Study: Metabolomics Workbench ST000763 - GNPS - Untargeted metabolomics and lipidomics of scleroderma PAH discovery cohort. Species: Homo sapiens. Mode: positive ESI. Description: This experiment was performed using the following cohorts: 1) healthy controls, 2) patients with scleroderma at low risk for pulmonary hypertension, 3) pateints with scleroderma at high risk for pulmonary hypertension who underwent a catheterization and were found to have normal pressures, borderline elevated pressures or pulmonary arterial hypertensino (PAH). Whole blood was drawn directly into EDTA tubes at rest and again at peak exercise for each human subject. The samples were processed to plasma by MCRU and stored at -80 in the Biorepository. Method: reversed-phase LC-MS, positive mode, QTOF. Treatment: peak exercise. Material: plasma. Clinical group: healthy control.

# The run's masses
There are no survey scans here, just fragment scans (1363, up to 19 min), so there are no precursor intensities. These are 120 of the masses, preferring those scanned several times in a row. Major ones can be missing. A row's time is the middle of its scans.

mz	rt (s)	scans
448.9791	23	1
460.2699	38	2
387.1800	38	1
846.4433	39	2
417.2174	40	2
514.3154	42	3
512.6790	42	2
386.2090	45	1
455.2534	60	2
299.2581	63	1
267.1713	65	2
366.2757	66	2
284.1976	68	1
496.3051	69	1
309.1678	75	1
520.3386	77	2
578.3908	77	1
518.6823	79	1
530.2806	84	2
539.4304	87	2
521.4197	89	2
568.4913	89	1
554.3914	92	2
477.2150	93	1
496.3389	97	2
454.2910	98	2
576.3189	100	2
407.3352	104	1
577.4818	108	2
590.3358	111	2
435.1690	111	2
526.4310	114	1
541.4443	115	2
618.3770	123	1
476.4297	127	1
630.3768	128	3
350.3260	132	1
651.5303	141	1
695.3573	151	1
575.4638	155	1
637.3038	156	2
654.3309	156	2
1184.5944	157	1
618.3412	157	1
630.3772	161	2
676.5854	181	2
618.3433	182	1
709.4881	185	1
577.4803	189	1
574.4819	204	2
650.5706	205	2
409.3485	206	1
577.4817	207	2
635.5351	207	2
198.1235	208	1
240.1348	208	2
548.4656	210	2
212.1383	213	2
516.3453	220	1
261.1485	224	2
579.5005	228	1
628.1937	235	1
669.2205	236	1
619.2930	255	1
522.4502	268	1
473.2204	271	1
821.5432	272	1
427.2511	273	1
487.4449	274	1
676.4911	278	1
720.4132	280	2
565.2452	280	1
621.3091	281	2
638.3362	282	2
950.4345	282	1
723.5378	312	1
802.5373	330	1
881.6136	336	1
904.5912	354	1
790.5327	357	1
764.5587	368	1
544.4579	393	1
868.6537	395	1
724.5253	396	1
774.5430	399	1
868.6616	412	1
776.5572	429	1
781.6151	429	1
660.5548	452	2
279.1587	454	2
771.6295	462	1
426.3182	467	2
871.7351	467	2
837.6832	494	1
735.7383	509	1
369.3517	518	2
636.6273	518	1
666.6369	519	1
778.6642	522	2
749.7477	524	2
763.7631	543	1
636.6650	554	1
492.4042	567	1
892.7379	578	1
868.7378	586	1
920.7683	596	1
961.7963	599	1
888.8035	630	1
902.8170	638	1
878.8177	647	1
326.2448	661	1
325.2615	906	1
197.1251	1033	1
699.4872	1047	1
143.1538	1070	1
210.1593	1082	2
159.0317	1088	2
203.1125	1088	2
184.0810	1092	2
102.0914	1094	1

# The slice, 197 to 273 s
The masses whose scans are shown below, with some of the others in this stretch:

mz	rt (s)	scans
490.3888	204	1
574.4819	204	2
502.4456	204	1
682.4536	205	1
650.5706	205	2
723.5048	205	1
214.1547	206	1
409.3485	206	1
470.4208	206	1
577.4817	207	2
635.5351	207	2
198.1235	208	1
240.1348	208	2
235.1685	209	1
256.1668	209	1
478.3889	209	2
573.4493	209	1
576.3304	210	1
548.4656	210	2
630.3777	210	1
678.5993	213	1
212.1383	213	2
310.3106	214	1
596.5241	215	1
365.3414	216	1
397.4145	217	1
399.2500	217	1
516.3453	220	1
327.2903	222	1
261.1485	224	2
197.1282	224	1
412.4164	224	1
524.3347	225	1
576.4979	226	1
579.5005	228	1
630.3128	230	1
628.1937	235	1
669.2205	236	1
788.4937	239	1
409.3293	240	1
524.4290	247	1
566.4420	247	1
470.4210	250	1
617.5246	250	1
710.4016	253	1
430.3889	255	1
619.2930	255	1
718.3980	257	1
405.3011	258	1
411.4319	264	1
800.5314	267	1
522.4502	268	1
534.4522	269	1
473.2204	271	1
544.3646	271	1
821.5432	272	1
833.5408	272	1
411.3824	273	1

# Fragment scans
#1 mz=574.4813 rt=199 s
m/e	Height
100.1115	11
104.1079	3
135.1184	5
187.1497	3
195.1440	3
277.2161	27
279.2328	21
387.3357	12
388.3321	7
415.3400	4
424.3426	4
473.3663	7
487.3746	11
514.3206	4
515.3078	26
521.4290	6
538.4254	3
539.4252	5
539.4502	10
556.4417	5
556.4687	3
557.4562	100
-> Tentative composition C36H64NO4+.
Peak assignments:
  277.2161: C18H29O2+
  279.2328: C18H31O2+
  473.3663: C30H49O4+
  539.4502: C36H59O3+ loss of H2O + NH3
  557.4562: C36H61O4+ loss of NH3

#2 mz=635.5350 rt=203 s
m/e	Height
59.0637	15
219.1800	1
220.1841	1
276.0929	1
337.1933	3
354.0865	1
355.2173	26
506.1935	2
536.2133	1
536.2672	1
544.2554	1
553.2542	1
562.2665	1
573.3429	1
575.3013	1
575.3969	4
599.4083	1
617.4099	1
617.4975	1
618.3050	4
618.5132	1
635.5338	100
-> Tentative composition C38H71N2O5+. This ion alone may not settle the call.

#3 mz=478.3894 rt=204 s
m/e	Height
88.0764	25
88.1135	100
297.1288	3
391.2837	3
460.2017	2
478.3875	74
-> Tentative composition C29H52NO4+. This scan alone may not settle the call.

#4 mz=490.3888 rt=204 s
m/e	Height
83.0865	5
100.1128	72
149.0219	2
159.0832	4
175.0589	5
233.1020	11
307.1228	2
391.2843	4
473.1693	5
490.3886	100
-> Tentative composition C30H52NO4+.
Peak assignments:
  83.0865: C6H11+
  100.1128: C6H14N+
  391.2843: C24H39O4+ loss of C6H13N
  490.3886: precursor

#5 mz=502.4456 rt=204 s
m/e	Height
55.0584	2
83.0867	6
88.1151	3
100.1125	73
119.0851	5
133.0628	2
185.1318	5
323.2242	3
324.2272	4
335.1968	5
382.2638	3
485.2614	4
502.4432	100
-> Ranked ion formulas (unconfirmed): C29H60NO5+ 0.77. If C29H60NO5+: peaks explained: 185.1318 C14H17+, 119.0851 C9H11+, 83.0867 C6H11+.

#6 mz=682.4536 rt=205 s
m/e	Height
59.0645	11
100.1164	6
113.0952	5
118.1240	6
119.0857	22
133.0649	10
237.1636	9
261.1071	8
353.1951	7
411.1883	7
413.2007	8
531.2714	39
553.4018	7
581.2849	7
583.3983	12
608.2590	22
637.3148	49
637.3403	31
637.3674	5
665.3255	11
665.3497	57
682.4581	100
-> Small ions: 119.0857 C9H11+, 118.1240 C6H16NO+.

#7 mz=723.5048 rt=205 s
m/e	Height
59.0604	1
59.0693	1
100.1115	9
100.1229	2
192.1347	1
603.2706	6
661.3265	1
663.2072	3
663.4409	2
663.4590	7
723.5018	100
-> Small ions: 100.1115 C6H14N+, 59.0604 C2H7N2+.

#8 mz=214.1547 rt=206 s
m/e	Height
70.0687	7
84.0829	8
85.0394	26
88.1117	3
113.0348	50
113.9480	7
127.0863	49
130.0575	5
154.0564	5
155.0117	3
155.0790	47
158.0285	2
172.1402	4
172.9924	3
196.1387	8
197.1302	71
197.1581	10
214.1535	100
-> C10H20N3O2+; most likely C10H19N3O2 as [M+H]+. No structure assigned. This scan alone may not settle the call.
Peak assignments:
  85.0394: C3H5N2O+
  113.0348: C4H5N2O2+
  127.0863: C6H11N2O+ loss of C4H9NO
  197.1302: C10H17N2O2+ loss of NH3
  214.1535: precursor

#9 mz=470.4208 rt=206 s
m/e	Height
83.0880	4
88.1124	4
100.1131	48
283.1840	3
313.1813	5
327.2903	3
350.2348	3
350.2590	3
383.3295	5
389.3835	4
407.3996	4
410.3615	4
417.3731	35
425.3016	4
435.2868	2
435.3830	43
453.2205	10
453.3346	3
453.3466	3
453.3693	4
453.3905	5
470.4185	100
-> Ion formula C28H56NO4+; adduct and structure open. Likely class: Fatty Acyls. This scan alone may not settle the call.
Peak assignments:
  327.2903: C20H39O3+
  410.3615: C25H48NO3+ loss of C3H8O
  417.3731: C28H49O2+ loss of 2 H2O + NH3
  435.3830: C28H51O3+ loss of H2O + NH3
  470.4185: precursor

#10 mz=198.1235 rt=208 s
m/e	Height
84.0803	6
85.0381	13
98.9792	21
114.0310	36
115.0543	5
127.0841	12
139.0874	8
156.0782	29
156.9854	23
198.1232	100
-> Tentative composition C9H16N3O2+. This spectrum alone may not be enough to confirm it.

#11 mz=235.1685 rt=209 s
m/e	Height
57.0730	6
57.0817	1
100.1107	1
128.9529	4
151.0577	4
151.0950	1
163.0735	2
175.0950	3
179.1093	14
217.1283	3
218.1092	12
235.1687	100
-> Ion formula C15H23O2+; adduct and structure open. This scan alone may not settle the call.

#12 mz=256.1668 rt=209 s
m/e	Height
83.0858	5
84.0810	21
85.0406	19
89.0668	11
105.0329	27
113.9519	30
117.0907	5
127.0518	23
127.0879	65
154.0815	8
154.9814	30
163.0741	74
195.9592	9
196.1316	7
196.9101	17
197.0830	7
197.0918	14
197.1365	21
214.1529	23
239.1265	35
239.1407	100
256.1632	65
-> Losses from the precursor: NH3 to 239.1407. Ranked ion formulas (unconfirmed): C12H22N3O3+ 0.69. If right, neutral C12H21N3O3, [M+H]+. If C12H22N3O3+: assigned product ions: 239.1407 C12H19N2O3+, 197.0918 C9H13N2O3+, 127.0879 C6H11N2O+, 117.0907 C6H13O2+, 105.0329 C7H5O+, 85.0406 C3H5N2O+, 84.0810 C5H10N+, 83.0858 C6H11+.

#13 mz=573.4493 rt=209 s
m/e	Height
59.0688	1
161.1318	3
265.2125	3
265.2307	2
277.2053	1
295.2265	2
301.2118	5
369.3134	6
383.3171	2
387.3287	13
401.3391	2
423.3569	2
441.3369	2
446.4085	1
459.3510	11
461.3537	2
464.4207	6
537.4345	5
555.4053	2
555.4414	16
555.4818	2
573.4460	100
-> C34H62NaO5+; most likely C34H62O5 as [M+Na]+. No structure assigned. This ion alone may not settle the call.
Peak assignments:
  161.1318: C12H17+
  265.2125: C15H30NaO2+
  301.2118: C18H30NaO2+
  369.3134: C24H42NaO+
  383.3171: C23H43O4+
  387.3287: C26H43O2+
  423.3569: C28H48NaO+
  441.3369: C27H46NaO3+
  555.4414: C34H60NaO4+ loss of H2O
  573.4460: precursor

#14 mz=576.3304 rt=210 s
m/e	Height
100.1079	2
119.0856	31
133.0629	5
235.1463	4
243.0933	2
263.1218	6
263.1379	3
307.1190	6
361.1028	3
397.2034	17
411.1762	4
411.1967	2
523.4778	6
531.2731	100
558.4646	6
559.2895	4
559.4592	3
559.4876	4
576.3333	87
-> Losses from the precursor: C2H7N to 531.2731. Small ions: 119.0856 C9H11+.

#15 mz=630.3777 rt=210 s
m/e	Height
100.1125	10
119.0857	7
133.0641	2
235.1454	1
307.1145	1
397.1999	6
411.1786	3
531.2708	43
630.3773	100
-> Small ions: 119.0857 C9H11+, 100.1125 C6H14N+. Ranked ion formulas (unconfirmed): C32H57NO9P+ 0.27.

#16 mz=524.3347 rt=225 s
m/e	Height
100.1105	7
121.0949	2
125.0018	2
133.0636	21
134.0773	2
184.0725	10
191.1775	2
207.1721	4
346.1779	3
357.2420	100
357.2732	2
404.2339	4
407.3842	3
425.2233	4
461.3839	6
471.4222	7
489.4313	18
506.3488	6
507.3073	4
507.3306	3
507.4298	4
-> Ranked ion formulas (unconfirmed): C27H46N3O7+ 0.12.

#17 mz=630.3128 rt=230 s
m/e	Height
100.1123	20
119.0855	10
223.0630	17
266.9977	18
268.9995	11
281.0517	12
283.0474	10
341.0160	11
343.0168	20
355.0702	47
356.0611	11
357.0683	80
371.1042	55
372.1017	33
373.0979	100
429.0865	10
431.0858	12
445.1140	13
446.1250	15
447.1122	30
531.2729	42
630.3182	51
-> Small ions: 119.0855 C9H11+, 100.1123 C6H14N+.

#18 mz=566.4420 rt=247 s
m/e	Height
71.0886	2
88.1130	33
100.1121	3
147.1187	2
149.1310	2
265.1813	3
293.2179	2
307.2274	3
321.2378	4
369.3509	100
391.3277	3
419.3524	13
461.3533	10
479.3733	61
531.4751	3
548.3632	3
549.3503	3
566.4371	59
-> Ion formula C33H60NO6+; adduct and structure open. Likely class: Steroids and steroid derivatives.
Peak assignments:
  369.3509: C27H45+
  419.3524: C27H47O3+
  479.3733: C29H51O5+ loss of C4H9NO
  566.4371: precursor

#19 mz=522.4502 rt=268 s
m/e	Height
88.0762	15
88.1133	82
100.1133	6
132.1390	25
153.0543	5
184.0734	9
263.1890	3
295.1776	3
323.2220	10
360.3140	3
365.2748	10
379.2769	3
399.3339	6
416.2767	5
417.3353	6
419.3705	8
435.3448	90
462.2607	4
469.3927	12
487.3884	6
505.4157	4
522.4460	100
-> Ranked ion formulas (unconfirmed): C32H60NO4+ 0.61. If C32H60NO4+: assigned ions: 435.3448 C27H47O4+, 419.3705 C31H47+, 323.2220 C19H31O4+, 153.0543 C8H9O3+.

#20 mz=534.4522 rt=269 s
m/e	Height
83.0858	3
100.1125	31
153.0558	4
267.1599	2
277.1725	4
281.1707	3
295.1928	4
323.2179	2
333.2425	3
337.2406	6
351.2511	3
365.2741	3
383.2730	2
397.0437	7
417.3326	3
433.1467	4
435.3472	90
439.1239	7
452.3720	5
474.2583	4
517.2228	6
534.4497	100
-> Ranked ion formulas (unconfirmed): C33H60NO4+ 0.69. If C33H60NO4+: fragment formulas: 452.3720 C27H50NO4+, 435.3472 C27H47O4+, 295.1928 C17H27O4+, 153.0558 C8H9O3+, 100.1125 C6H14N+.

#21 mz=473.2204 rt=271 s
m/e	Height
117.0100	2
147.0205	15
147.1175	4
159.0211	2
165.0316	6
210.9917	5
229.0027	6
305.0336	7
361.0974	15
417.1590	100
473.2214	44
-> Losses from the precursor: C4H8 to 417.1590. Ranked ion formulas (unconfirmed): C23H39O6P2+ 0.20.

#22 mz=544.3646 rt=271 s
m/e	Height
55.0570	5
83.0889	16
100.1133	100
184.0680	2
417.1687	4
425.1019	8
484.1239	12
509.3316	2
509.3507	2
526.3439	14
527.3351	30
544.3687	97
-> Small ions: 100.1133 C6H14N+. Ranked ion formulas (unconfirmed): C32H50NO6+ 0.53.

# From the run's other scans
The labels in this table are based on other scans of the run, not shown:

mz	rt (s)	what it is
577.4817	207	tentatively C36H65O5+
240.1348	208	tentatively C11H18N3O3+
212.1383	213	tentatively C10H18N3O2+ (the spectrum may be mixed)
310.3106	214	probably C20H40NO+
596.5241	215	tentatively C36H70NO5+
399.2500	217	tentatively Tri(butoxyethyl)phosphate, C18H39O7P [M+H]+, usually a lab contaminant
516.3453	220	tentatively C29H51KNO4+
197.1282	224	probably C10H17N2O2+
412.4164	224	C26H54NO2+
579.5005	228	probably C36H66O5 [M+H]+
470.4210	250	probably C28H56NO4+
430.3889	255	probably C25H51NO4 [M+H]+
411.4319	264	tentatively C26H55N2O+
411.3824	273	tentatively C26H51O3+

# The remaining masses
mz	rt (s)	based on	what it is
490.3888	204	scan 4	tentatively C30H52NO4+
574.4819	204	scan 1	tentatively C36H64NO4+
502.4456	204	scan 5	unknown
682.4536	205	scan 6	unknown
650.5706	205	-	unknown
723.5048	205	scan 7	unknown
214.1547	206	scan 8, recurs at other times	probably C10H19N3O2 [M+H]+ (perhaps background, or a peak's tail)
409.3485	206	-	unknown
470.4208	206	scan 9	probably C28H56NO4+
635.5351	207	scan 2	tentatively C38H71N2O5+
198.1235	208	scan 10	tentatively C9H16N3O2+
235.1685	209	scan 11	probably C15H23O2+
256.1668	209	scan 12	unknown
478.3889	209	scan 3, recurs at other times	tentatively C29H52NO4+ (perhaps background, or a peak's tail)
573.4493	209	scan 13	probably C34H62O5 [M+Na]+
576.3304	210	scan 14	unknown
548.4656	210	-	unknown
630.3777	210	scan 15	unknown
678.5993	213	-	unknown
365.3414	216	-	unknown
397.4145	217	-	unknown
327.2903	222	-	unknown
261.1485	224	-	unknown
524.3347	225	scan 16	unknown
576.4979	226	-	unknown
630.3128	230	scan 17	unknown
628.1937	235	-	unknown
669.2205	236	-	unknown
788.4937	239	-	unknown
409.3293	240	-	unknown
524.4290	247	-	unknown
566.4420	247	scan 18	C33H60NO6+
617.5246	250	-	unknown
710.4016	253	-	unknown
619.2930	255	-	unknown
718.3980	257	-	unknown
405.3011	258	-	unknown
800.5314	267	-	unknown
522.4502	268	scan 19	unknown
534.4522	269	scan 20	unknown
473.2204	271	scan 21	unknown
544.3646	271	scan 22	unknown
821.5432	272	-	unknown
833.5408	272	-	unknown